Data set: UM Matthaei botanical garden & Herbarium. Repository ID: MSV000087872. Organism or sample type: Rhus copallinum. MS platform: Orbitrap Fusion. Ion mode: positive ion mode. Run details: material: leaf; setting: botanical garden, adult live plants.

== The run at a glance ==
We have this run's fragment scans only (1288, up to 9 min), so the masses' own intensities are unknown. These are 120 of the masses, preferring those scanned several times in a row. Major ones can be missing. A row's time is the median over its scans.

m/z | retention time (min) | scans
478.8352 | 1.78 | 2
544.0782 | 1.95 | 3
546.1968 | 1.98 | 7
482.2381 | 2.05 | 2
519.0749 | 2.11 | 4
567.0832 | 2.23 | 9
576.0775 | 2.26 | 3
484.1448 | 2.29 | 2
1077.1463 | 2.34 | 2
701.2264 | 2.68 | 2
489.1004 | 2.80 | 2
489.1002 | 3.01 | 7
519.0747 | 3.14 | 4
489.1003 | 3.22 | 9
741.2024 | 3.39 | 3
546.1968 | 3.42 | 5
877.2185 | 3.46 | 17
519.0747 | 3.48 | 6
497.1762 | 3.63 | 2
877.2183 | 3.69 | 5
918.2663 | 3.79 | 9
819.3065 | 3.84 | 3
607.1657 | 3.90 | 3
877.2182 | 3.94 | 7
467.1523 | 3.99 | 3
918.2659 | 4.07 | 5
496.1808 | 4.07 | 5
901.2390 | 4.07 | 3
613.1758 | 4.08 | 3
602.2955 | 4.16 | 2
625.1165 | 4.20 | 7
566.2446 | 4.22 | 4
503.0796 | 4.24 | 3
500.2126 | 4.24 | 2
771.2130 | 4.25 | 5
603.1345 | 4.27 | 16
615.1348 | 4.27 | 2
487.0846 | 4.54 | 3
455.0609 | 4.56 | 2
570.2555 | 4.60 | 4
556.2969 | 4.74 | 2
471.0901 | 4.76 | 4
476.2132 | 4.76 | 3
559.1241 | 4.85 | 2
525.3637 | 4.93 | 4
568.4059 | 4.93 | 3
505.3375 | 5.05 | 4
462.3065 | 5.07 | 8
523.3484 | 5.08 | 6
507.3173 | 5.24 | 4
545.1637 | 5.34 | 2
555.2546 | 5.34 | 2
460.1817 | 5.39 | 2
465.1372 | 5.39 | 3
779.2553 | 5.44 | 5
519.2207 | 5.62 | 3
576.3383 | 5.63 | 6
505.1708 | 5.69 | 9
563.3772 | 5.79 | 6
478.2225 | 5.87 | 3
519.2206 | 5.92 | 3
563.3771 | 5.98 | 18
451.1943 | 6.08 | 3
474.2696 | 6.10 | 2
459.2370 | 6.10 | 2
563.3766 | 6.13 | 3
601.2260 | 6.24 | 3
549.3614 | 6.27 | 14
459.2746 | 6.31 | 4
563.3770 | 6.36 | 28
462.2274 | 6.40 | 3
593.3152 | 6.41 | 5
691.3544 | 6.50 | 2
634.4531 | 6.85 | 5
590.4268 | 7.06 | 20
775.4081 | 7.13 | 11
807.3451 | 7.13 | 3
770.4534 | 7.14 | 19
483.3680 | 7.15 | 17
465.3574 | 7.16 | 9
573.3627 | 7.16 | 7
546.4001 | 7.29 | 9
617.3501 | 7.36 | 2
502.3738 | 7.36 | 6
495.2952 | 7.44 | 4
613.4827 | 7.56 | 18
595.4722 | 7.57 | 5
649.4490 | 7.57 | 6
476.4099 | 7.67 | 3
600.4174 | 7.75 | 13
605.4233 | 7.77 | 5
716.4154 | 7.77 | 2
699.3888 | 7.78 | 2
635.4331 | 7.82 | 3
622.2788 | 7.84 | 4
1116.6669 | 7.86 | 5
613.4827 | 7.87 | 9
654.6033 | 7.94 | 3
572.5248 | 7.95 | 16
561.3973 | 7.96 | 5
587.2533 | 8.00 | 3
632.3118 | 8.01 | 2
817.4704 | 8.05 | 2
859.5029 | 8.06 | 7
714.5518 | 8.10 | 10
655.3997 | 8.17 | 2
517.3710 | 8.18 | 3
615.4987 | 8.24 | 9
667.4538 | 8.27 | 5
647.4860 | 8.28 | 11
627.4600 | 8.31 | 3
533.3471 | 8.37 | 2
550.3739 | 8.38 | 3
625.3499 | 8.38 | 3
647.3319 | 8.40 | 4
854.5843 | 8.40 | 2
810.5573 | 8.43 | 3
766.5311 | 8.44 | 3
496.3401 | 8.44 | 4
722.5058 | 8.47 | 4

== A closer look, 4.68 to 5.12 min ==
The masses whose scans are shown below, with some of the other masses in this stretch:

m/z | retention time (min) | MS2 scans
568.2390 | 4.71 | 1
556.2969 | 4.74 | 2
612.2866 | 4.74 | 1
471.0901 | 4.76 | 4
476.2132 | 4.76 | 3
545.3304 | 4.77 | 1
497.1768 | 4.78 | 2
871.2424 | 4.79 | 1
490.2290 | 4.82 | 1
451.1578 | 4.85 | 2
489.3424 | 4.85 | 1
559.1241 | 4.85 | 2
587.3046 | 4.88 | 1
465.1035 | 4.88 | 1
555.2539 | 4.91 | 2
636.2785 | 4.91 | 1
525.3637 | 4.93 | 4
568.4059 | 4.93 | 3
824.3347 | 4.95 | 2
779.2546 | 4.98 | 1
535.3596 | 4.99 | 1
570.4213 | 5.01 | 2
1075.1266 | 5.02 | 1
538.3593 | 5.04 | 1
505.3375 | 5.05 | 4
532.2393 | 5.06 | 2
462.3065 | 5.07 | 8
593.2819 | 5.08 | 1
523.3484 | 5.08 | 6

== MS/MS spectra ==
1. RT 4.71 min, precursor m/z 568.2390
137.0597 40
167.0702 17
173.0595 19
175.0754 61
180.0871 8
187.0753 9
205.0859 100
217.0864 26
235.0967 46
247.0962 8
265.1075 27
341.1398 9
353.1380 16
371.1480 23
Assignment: [M+NH4]+ of C27H34O12; a weak lead is Isoeucommin A, COc1cc(C2OCC3C(c4cc(OC)c(O)c(OC)c4)OCC23)ccc1OC1OC(CO)C(O)C(O)C1O or something close to it. (p = 0.52).
Assigned peaks:
  137.0597 C8H9O2+
  167.0702 C9H11O3+
  173.0595 C11H9O2+
  175.0754 C11H11O2+
  180.0871 C6H14NO5+
  187.0753 C12H11O2+
  205.0859 C12H13O3+
  217.0864 C13H13O3+
  235.0967 C13H15O4+
  247.0962 C14H15O4+
  265.1075 C14H17O5+
  341.1398 C20H21O5+
  371.1480 C21H23O6+ (loss of C6H15NO6)
Chance of each structure for C27H34O12 [M+NH4]+:
  Isoeucommin A, COc1cc(C2OCC3C(c4cc(OC)c(O)c(OC)c4)OCC23)ccc1OC1OC(CO)C(O)C(O)C1O 26%
  Eucommin A, COc1cc(C2OCC3C(c4cc(OC)c(OC5OC(CO)C(O)C(O)C5O)c(OC)c4)OCC23)ccc1O 11%
  something else 63%

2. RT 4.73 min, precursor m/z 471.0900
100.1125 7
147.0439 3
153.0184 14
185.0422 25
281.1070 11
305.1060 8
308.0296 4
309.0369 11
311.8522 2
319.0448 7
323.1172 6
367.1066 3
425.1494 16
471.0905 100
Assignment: [M+Na]+ of C21H20O11; a weak lead is Kaempferol-3-O-glucoside, O=c1c(OC2OC(CO)C(O)C(O)C2O)c(-c2ccc(O)cc2)oc2cc(O)cc(O)c12 or something close to it. (p = 0.51).
Assigned peaks:
  147.0439 C9H7O2+
  153.0184 C7H5O4+
  185.0422 C6H10NaO5+
  308.0296 C15H9NaO6+•
  309.0369 C15H10NaO6+ (loss of C6H10O5)
  319.0448 C15H11O8+ (loss of C6H9NaO3)
  471.0905 precursor
Chance of each structure for C21H20O11 [M+Na]+:
  Kaempferol-3-O-glucoside, O=c1c(OC2OC(CO)C(O)C(O)C2O)c(-c2ccc(O)cc2)oc2cc(O)cc(O)c12 43%
  O=C1c2c(O)cc(O)cc2OC2Oc3cc(OC4OC(CO)C(O)C(O)C4O)ccc3C12 3%
  something else 54%

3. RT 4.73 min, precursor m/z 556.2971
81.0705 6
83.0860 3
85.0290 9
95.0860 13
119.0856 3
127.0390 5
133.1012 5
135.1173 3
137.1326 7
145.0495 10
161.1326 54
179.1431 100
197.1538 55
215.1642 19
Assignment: C24H46NO13+; most likely C24H42O13 as [M+NH4]+. No structure assigned. (p = 0.97).
Assigned peaks:
  81.0705 C6H9+
  85.0290 C4H5O2+
  95.0860 C7H11+
  127.0390 C6H7O3+
  133.1012 C10H13+
  137.1326 C10H17+
  145.0495 C6H9O4+
  161.1326 C12H17+
  179.1431 C12H19O+
  197.1538 C12H21O2+
  215.1642 C12H23O3+

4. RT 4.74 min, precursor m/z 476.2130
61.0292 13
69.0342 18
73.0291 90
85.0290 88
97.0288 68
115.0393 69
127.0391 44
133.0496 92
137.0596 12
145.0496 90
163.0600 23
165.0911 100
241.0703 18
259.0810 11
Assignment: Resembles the [M+NH4]+ spectrum of Glucopyranoside, 2-phenylethyl 2-O-beta-D-xylopyranosyl- (OCC1OC(OCCc2ccccc2)C(OC2OCC(O)C(O)C2O)C(O)C1O, m/z 434.2021); the precursor differs by +C2H2O. (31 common, 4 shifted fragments) Likely C21H30O11, observed as [M+NH4]+. The scaffold is a hypothesis.
Assigned peaks:
  61.0292 C2H5O2+
  69.0342 C4H5O+
  73.0291 C3H5O2+
  85.0290 C4H5O2+
  97.0288 C5H5O2+
  115.0393 C5H7O3+
  127.0391 C6H7O3+
  133.0496 C5H9O4+
  145.0496 C6H9O4+
  163.0600 C6H11O5+
  241.0703 C11H13O6+
  259.0810 C11H15O7+

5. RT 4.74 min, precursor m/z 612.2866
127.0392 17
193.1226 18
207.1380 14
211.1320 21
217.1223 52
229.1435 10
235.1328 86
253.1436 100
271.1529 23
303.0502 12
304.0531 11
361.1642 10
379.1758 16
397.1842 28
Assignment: C26H46NO15+; most likely C26H42O15 as [M+NH4]+. No structure assigned. (p = 0.96).
Assigned peaks:
  127.0392 C6H7O3+
  193.1226 C12H17O2+
  207.1380 C13H19O2+
  211.1320 C12H19O3+
  217.1223 C14H17O2+
  229.1435 C12H21O4+
  235.1328 C14H19O3+
  253.1436 C14H21O4+
  271.1529 C14H23O5+
  303.0502 C15H11O7+

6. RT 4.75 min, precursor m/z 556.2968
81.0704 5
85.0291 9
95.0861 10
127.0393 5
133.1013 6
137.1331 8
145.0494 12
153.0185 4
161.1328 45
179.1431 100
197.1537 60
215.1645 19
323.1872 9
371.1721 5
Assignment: C24H46NO13+; most likely C24H42O13 as [M+NH4]+. No structure assigned. (p = 0.96).
Assigned peaks:
  81.0704 C6H9+
  85.0291 C4H5O2+
  95.0861 C7H11+
  127.0393 C6H7O3+
  133.1013 C10H13+
  137.1331 C10H17+
  145.0494 C6H9O4+
  153.0185 C7H5O4+
  161.1328 C12H17+
  179.1431 C12H19O+
  197.1537 C12H21O2+
  215.1645 C12H23O3+

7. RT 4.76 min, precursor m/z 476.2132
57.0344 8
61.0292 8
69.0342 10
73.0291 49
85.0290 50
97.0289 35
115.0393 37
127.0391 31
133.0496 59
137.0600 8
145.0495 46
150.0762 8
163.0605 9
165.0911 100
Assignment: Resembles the [M+NH4]+ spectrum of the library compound (CC(C)=CCc1cc(OC2OC(COC3OCC(O)(CO)C3O)C(O)C(O)C2O)ccc1O, m/z 490.2283); the precursor differs by -CH2. (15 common, 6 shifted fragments) Ion C21H34NO11+, neutral C21H30O11. The formula is firmer than the structure.
Assigned peaks:
  57.0344 C3H5O+
  61.0292 C2H5O2+
  69.0342 C4H5O+
  73.0291 C3H5O2+
  85.0290 C4H5O2+
  97.0289 C5H5O2+
  115.0393 C5H7O3+
  127.0391 C6H7O3+
  133.0496 C5H9O4+
  145.0495 C6H9O4+
  150.0762 C5H12NO4+
  163.0605 C6H11O5+
  165.0911 C10H13O2+

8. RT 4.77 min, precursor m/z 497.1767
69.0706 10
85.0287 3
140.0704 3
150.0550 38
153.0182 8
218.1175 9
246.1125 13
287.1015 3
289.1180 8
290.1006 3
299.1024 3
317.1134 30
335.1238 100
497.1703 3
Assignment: C22H29N2O11+; most likely C22H28N2O11 as [M+H]+. No structure assigned. (p = 0.72).
Assigned peaks:
  69.0706 C5H9+
  150.0550 C8H8NO2+
  153.0182 C7H5O4+
  218.1175 C13H16NO2+
  246.1125 C14H16NO3+
  289.1180 C15H17N2O4+
  317.1134 C16H17N2O5+ (loss of C6H12O6)
  335.1238 C16H19N2O6+ (loss of C6H10O5)

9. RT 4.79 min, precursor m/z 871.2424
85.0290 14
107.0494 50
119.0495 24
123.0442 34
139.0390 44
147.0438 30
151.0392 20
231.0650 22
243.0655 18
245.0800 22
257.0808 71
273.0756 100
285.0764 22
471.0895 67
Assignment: Tentative composition C45H43O18+. (p = 0.58).
Assigned peaks:
  85.0290 C4H5O2+
  107.0494 C7H7O+
  119.0495 C8H7O+
  123.0442 C7H7O2+
  139.0390 C7H7O3+
  147.0438 C9H7O2+
  151.0392 C8H7O3+
  231.0650 C13H11O4+
  243.0655 C14H11O4+
  245.0800 C14H13O4+
  257.0808 C15H13O4+
  273.0756 C15H13O5+
  285.0764 C16H13O5+

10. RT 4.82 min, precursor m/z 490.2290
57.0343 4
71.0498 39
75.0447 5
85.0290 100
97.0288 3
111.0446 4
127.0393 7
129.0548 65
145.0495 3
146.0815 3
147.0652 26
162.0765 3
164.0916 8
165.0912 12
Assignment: [M+NH4]+ of C22H32O11; a weak lead is Eugenol rutinoside, C=CCc1ccc(OC2OC(COC3OC(C)C(O)C(O)C3O)C(O)C(O)C2O)c(OC)c1 or something close to it. (p = 0.52).
Assigned peaks:
  57.0343 C3H5O+
  71.0498 C4H7O+
  75.0447 C3H7O2+
  85.0290 C4H5O2+
  111.0446 C6H7O2+
  127.0393 C6H7O3+
  129.0548 C6H9O3+
  147.0652 C6H11O4+
  164.0916 C6H14NO4+
  165.0912 C10H13O2+
Chance of each structure for C22H32O11 [M+NH4]+:
  Eugenol rutinoside, C=CCc1ccc(OC2OC(COC3OC(C)C(O)C(O)C3O)C(O)C(O)C2O)c(OC)c1 35%
  something else 65%

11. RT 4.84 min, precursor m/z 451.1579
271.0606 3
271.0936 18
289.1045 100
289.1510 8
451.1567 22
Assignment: C20H28NaO10+; most likely C20H28O10 as [M+Na]+. No structure assigned. (p = 0.98).
Assigned peaks:
  271.0936 C14H16NaO4+ (loss of C6H12O6)
  289.1045 C14H18NaO5+ (loss of C6H10O5)
  451.1567 precursor

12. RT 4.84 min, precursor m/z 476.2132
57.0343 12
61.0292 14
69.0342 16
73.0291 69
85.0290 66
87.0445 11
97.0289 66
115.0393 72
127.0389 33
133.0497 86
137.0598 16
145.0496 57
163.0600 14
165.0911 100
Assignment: Level 3: related to the [M+NH4]+ ion of a known compound, CC(C)=CCc1cc(OC2OC(COC3OCC(O)(CO)C3O)C(O)C(O)C2O)ccc1O, with -CH2 (-14.0157 Da). (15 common, 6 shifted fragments) Ion C21H34NO11+, neutral C21H30O11. Treat the relationship as a lead only.
Assigned peaks:
  57.0343 C3H5O+
  61.0292 C2H5O2+
  69.0342 C4H5O+
  73.0291 C3H5O2+
  85.0290 C4H5O2+
  87.0445 C4H7O2+
  97.0289 C5H5O2+
  115.0393 C5H7O3+
  127.0389 C6H7O3+
  133.0497 C5H9O4+
  145.0496 C6H9O4+
  163.0600 C6H11O5+
  165.0911 C10H13O2+

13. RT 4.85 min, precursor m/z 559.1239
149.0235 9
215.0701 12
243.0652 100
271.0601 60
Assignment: Ion formula C30H23O11+; adduct and structure open. (p = 0.97).
Assigned peaks:
  149.0235 C8H5O3+
  215.0701 C13H11O3+
  243.0652 C14H11O4+
  271.0601 C15H11O5+

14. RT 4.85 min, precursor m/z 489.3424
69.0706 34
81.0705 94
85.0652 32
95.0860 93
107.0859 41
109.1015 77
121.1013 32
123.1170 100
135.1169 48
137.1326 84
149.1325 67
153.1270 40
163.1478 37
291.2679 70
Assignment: C26H49O8+; most likely C26H48O8 as [M+H]+. No structure assigned. (p = 0.73).
Assigned peaks:
  69.0706 C5H9+
  81.0705 C6H9+
  85.0652 C5H9O+
  95.0860 C7H11+
  107.0859 C8H11+
  109.1015 C8H13+
  121.1013 C9H13+
  123.1170 C9H15+
  135.1169 C10H15+
  137.1326 C10H17+
  149.1325 C11H17+
  153.1270 C10H17O+
  163.1478 C12H19+
  291.2679 C20H35O+ (loss of C6H14O7)

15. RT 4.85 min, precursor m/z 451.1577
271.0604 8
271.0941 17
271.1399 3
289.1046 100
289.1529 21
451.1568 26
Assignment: C20H28NaO10+; most likely C20H28O10 as [M+Na]+. No structure assigned. (p = 0.97).
Assigned peaks:
  271.0941 C14H16NaO4+ (loss of C6H12O6)
  289.1046 C14H18NaO5+ (loss of C6H10O5)
  451.1568 precursor

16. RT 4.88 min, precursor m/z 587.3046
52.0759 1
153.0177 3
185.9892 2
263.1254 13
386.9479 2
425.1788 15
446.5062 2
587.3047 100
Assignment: C27H48NaO12+; most likely C27H48O12 as [M+Na]+. No structure assigned. This scan alone may not settle the call. (p = 0.76).
Assigned peaks:
  153.0177 C7H5O4+
  263.1254 C13H20NaO4+
  425.1788 C19H30NaO9+ (loss of C8H18O3)
  587.3047 precursor

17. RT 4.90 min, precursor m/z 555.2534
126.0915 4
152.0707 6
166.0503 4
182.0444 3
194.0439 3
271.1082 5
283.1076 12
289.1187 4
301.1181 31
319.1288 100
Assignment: C26H39N2O11+; most likely C26H38N2O11 as [M+H]+. No structure assigned. (p = 0.76).
Assigned peaks:
  126.0915 C7H12NO+
  152.0707 C8H10NO2+
  166.0503 C8H8NO3+
  271.1082 C15H15N2O3+
  283.1076 C16H15N2O3+
  289.1187 C15H17N2O4+
  301.1181 C16H17N2O4+
  319.1288 C16H19N2O5+

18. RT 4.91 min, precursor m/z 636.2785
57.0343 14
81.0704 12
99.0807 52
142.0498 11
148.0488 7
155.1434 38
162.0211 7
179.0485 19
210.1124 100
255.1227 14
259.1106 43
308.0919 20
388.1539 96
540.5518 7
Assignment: By mass alone: 155.1434 C10H19O+, 142.0498 C6H8NO3+, 99.0807 C6H11O+, 81.0704 C6H9+, 57.0343 C3H5O+.

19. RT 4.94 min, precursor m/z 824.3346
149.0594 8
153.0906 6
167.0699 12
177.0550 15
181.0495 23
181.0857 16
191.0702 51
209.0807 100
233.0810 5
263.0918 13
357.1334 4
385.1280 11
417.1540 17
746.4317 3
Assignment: C39H54NO18+; most likely C39H50O18 as [M+NH4]+. No structure assigned. (p = 0.98).
Assigned peaks:
  149.0594 C9H9O2+
  153.0906 C9H13O2+
  167.0699 C9H11O3+
  177.0550 C10H9O3+
  181.0495 C9H9O4+
  181.0857 C10H13O3+
  191.0702 C11H11O3+
  209.0807 C11H13O4+
  233.0810 C13H13O4+
  263.0918 C14H15O5+
  385.1280 C21H21O7+
  417.1540 C22H25O8+
Chance of each structure for C39H50O18 [M+NH4]+:
  COc1cc(C2OCC3C(c4cc(OC)c(OC(CO)C(O)c5cc(OC)c(OC6OC(CO)C(O)C(O)C6O)c(OC)c5)c(OC)c4)OCC23)cc(OC)c1O 9%
  COc1cc(C(O)C(CO)Oc2c(OC)cc(C3OCC4C(c5cc(OC)c(OC6OC(CO)C(O)C(O)C6O)c(OC)c5)OCC34)cc2OC)cc(OC)c1O 7%
  something else 84%

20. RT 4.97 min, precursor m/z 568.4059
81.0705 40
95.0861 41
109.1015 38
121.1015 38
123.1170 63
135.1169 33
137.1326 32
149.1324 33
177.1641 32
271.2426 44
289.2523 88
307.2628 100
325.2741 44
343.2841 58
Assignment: By mass alone: 149.1324 C11H17+, 137.1326 C10H17+, 135.1169 C10H15+, 123.1170 C9H15+, 121.1015 C9H13+, 109.1015 C8H13+, 95.0861 C7H11+, 81.0705 C6H9+. Tentative formulas, best first: C28H58NO10+ 0.47.

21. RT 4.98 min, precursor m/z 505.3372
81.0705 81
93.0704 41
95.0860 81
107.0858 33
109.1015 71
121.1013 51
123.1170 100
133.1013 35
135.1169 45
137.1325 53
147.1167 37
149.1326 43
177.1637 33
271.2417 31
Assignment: Tentative formulas, best first: C26H49O9+ 0.72. If right, neutral C26H48O9, [M+H]+. If C26H49O9+: peaks explained: 271.2417 C20H31+, 177.1637 C13H21+, 149.1326 C11H17+, 147.1167 C11H15+, 137.1325 C10H17+, 135.1169 C10H15+, 133.1013 C10H13+, 123.1170 C9H15+, 121.1013 C9H13+, 109.1015 C8H13+, 107.0858 C8H11+, 95.0860 C7H11+, 93.0704 C7H9+, 81.0705 C6H9+.

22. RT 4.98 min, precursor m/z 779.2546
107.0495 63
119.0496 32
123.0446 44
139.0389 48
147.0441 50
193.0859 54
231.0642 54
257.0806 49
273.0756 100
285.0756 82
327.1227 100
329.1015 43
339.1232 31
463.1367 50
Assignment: Tentative composition C40H43O16+. (p = 0.58).
Assigned peaks:
  107.0495 C7H7O+
  119.0496 C8H7O+
  123.0446 C7H7O2+
  139.0389 C7H7O3+
  147.0441 C9H7O2+
  193.0859 C11H13O3+
  231.0642 C13H11O4+
  257.0806 C15H13O4+
  273.0756 C15H13O5+
  285.0756 C16H13O5+
  327.1227 C19H19O5+
  329.1015 C18H17O6+
  339.1232 C20H19O5+
Chance of each structure for C40H42O16 [M+H]+:
  CC(COC(=O)OC1Cc2c(O)cc(O)cc2OC1c1ccc(O)c(O)c1)COc1ccc(C2Oc3cc(O)cc(O)c3CC2O)cc1OC(=O)OC(C)(C)C 29%
  something else 71%

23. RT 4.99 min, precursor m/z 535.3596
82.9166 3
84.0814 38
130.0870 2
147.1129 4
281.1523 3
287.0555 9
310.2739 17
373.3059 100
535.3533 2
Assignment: Tentative composition C26H51N2O9+. This ion alone may not settle the call. (p = 0.57).
Assigned peaks:
  84.0814 C5H10N+
  147.1129 C6H15N2O2+
  310.2739 C19H36NO2+
  373.3059 C20H41N2O4+ (loss of C6H10O5)
  535.3533 precursor

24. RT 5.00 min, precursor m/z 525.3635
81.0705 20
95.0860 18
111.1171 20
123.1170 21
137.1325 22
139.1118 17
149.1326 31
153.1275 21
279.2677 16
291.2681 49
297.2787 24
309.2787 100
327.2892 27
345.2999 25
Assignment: Losses from the precursor: C6H12O6 to 345.2999. By mass alone: 153.1275 C10H17O+, 149.1326 C11H17+, 137.1325 C10H17+, 123.1170 C9H15+, 111.1171 C8H15+, 95.0860 C7H11+, 81.0705 C6H9+. Tentative formulas, best first: C27H49N4O6+ 0.08.

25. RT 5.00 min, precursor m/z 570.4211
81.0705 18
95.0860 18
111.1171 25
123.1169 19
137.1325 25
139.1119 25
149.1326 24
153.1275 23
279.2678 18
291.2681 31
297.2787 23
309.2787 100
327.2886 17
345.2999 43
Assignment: By mass alone: 153.1275 C10H17O+, 149.1326 C11H17+, 139.1119 C9H15O+, 137.1325 C10H17+, 123.1169 C9H15+, 111.1171 C8H15+, 95.0860 C7H11+, 81.0705 C6H9+. Tentative formulas, best first: C28H60NO10+ 0.36.

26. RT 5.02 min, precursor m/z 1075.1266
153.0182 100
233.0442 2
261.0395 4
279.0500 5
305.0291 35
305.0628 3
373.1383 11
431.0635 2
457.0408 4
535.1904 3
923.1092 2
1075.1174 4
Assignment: C48H35O29+; most likely C48H36O30 as [M+H-H2O]+. No structure assigned. (p = 1.00). Class: Tannins.
Assigned peaks:
  153.0182 C7H5O4+
  279.0500 C13H11O7+
  305.0291 C14H9O8+
  457.0408 C21H13O12+
  1075.1174 precursor
Chance of each structure for C48H36O30 [M+H-H2O]+:
  O=C(OCC1OC(OC(=O)c2cc(O)c(O)c(O)c2)C(OC(=O)c2cc(O)c(O)c(OC(=O)c3cc(O)c(O)c(O)c3)c2)C(OC(=O)c2cc(O)c(O)c(O)c2)C1OC(=O)c1cc(O)c(O)c(O)c1)c1cc(O)c(O)c(O)c1 5%
  O=C(OCC1OC(OC(=O)c2cc(O)c(O)c(O)c2)C(OC(=O)c2cc(O)c(O)c(O)c2)C(OC(=O)c2cc(O)c(OC(=O)c3cc(O)c(O)c(O)c3)c(O)c2)C1OC(=O)c1cc(O)c(O)c(O)c1)c1cc(O)c(O)c(O)c1 5%
  something else 90%

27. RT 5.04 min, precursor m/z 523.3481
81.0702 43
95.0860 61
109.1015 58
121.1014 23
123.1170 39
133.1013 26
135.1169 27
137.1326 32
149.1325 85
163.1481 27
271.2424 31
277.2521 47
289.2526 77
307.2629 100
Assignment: By mass alone: 163.1481 C12H19+, 149.1325 C11H17+, 137.1326 C10H17+, 135.1169 C10H15+, 133.1013 C10H13+, 123.1170 C9H15+, 121.1014 C9H13+, 109.1015 C8H13+, 95.0860 C7H11+, 81.0702 C6H9+. Tentative formulas, best first: C27H47N4O6+ 0.14.

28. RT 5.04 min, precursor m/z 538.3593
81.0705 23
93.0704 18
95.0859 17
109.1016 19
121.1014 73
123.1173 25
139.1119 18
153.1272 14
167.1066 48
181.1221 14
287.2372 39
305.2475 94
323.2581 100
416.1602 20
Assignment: Tentative composition C26H52NO10+. This ion alone may not settle the call. (p = 0.55).
Assigned peaks:
  81.0705 C6H9+
  93.0704 C7H9+
  95.0859 C7H11+
  109.1016 C8H13+
  121.1014 C9H13+
  123.1173 C9H15+
  139.1119 C9H15O+
  153.1272 C10H17O+
  167.1066 C10H15O2+
  181.1221 C11H17O2+
  287.2372 C20H31O+

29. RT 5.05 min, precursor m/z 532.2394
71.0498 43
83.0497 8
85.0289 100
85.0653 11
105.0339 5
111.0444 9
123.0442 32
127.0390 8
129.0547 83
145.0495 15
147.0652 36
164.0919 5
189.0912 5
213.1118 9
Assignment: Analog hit: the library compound | COC(=O)c1ccccc1OC1OC(CO)C(O)C(O)C1OC1OC(C)C(O)C(O)C1O | [M+NH4]+ | delta +54.0470 | +C4H6. 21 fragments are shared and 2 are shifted. So [M+NH4]+ of C24H34O12. The link is tentative.
Assigned peaks:
  71.0498 C4H7O+
  83.0497 C5H7O+
  85.0289 C4H5O2+
  111.0444 C6H7O2+
  127.0390 C6H7O3+
  129.0547 C6H9O3+
  145.0495 C6H9O4+
  147.0652 C6H11O4+
  164.0919 C6H14NO4+

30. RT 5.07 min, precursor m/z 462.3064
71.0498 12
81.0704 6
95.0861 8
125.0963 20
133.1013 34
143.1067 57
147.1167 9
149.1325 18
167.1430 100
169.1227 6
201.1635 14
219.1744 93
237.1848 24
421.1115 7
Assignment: C23H44NO8+; most likely C23H40O8 as [M+NH4]+. No structure assigned. (p = 0.81).
Assigned peaks:
  71.0498 C4H7O+
  81.0704 C6H9+
  95.0861 C7H11+
  125.0963 C8H13O+
  133.1013 C10H13+
  143.1067 C8H15O2+
  147.1167 C11H15+
  149.1325 C11H17+
  167.1430 C11H19O+
  169.1227 C10H17O2+
  201.1635 C15H21+
  219.1744 C15H23O+
  237.1848 C15H25O2+

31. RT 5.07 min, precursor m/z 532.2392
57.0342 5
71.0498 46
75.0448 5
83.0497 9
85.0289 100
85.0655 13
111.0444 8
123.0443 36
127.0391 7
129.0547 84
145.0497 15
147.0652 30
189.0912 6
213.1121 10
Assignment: C24H38NO12+; most likely C24H34O12 as [M+NH4]+. No structure assigned. (p = 0.94).
Assigned peaks:
  57.0342 C3H5O+
  71.0498 C4H7O+
  75.0448 C3H7O2+
  83.0497 C5H7O+
  85.0289 C4H5O2+
  85.0655 C5H9O+
  111.0444 C6H7O2+
  123.0443 C7H7O2+
  127.0391 C6H7O3+
  129.0547 C6H9O3+
  145.0497 C6H9O4+
  147.0652 C6H11O4+
  189.0912 C12H13O2+
  213.1121 C11H17O4+

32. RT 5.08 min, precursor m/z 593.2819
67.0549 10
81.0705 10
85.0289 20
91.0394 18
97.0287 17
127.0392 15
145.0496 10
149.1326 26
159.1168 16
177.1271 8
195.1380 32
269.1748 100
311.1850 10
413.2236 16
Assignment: Ion formula C27H45O14+; adduct and structure open. (p = 0.99).
Assigned peaks:
  67.0549 C5H7+
  81.0705 C6H9+
  85.0289 C4H5O2+
  91.0394 C3H7O3+
  97.0287 C5H5O2+
  127.0392 C6H7O3+
  145.0496 C6H9O4+
  149.1326 C11H17+
  159.1168 C12H15+
  177.1271 C12H17O+
  195.1380 C12H19O2+
  269.1748 C15H25O4+
  311.1850 C17H27O5+

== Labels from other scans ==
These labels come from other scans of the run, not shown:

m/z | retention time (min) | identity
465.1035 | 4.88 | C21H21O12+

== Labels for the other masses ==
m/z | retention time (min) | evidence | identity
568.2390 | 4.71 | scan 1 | tentatively Isoeucommin A or an isomer, C27H34O12 [M+NH4]+
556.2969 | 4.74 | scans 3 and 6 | probably C24H42O13 [M+NH4]+
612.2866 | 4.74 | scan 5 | probably C26H42O15 [M+NH4]+
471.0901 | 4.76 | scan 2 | tentatively Kaempferol-3-O-glucoside or an isomer, C21H20O11 [M+Na]+
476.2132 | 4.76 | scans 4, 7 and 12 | probably C21H30O11 [M+NH4]+
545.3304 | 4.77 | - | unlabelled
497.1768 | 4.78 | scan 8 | probably C22H28N2O11 [M+H]+
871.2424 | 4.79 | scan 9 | tentatively C45H43O18+
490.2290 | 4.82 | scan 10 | tentatively Eugenol rutinoside or an isomer, C22H32O11 [M+NH4]+
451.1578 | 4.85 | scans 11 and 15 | probably C20H28O10 [M+Na]+
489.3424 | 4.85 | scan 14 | probably C26H48O8 [M+H]+
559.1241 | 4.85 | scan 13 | C30H23O11+
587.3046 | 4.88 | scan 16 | probably C27H48O12 [M+Na]+
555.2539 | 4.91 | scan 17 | probably C26H38N2O11 [M+H]+
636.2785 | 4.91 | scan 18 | unlabelled
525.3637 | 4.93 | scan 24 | unlabelled
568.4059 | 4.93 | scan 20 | unlabelled
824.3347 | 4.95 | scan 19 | probably C39H50O18 [M+NH4]+
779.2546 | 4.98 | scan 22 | tentatively C40H43O16+
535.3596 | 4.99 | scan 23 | tentatively C26H51N2O9+
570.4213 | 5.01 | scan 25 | unlabelled
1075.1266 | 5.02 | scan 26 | probably C48H36O30 [M+H-H2O]+
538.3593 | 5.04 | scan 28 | tentatively C26H52NO10+
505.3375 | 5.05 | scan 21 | unlabelled
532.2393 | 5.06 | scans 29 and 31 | probably C24H34O12 [M+NH4]+
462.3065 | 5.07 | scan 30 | probably C23H40O8 [M+NH4]+
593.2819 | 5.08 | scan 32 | C27H45O14+
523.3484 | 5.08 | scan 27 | unlabelled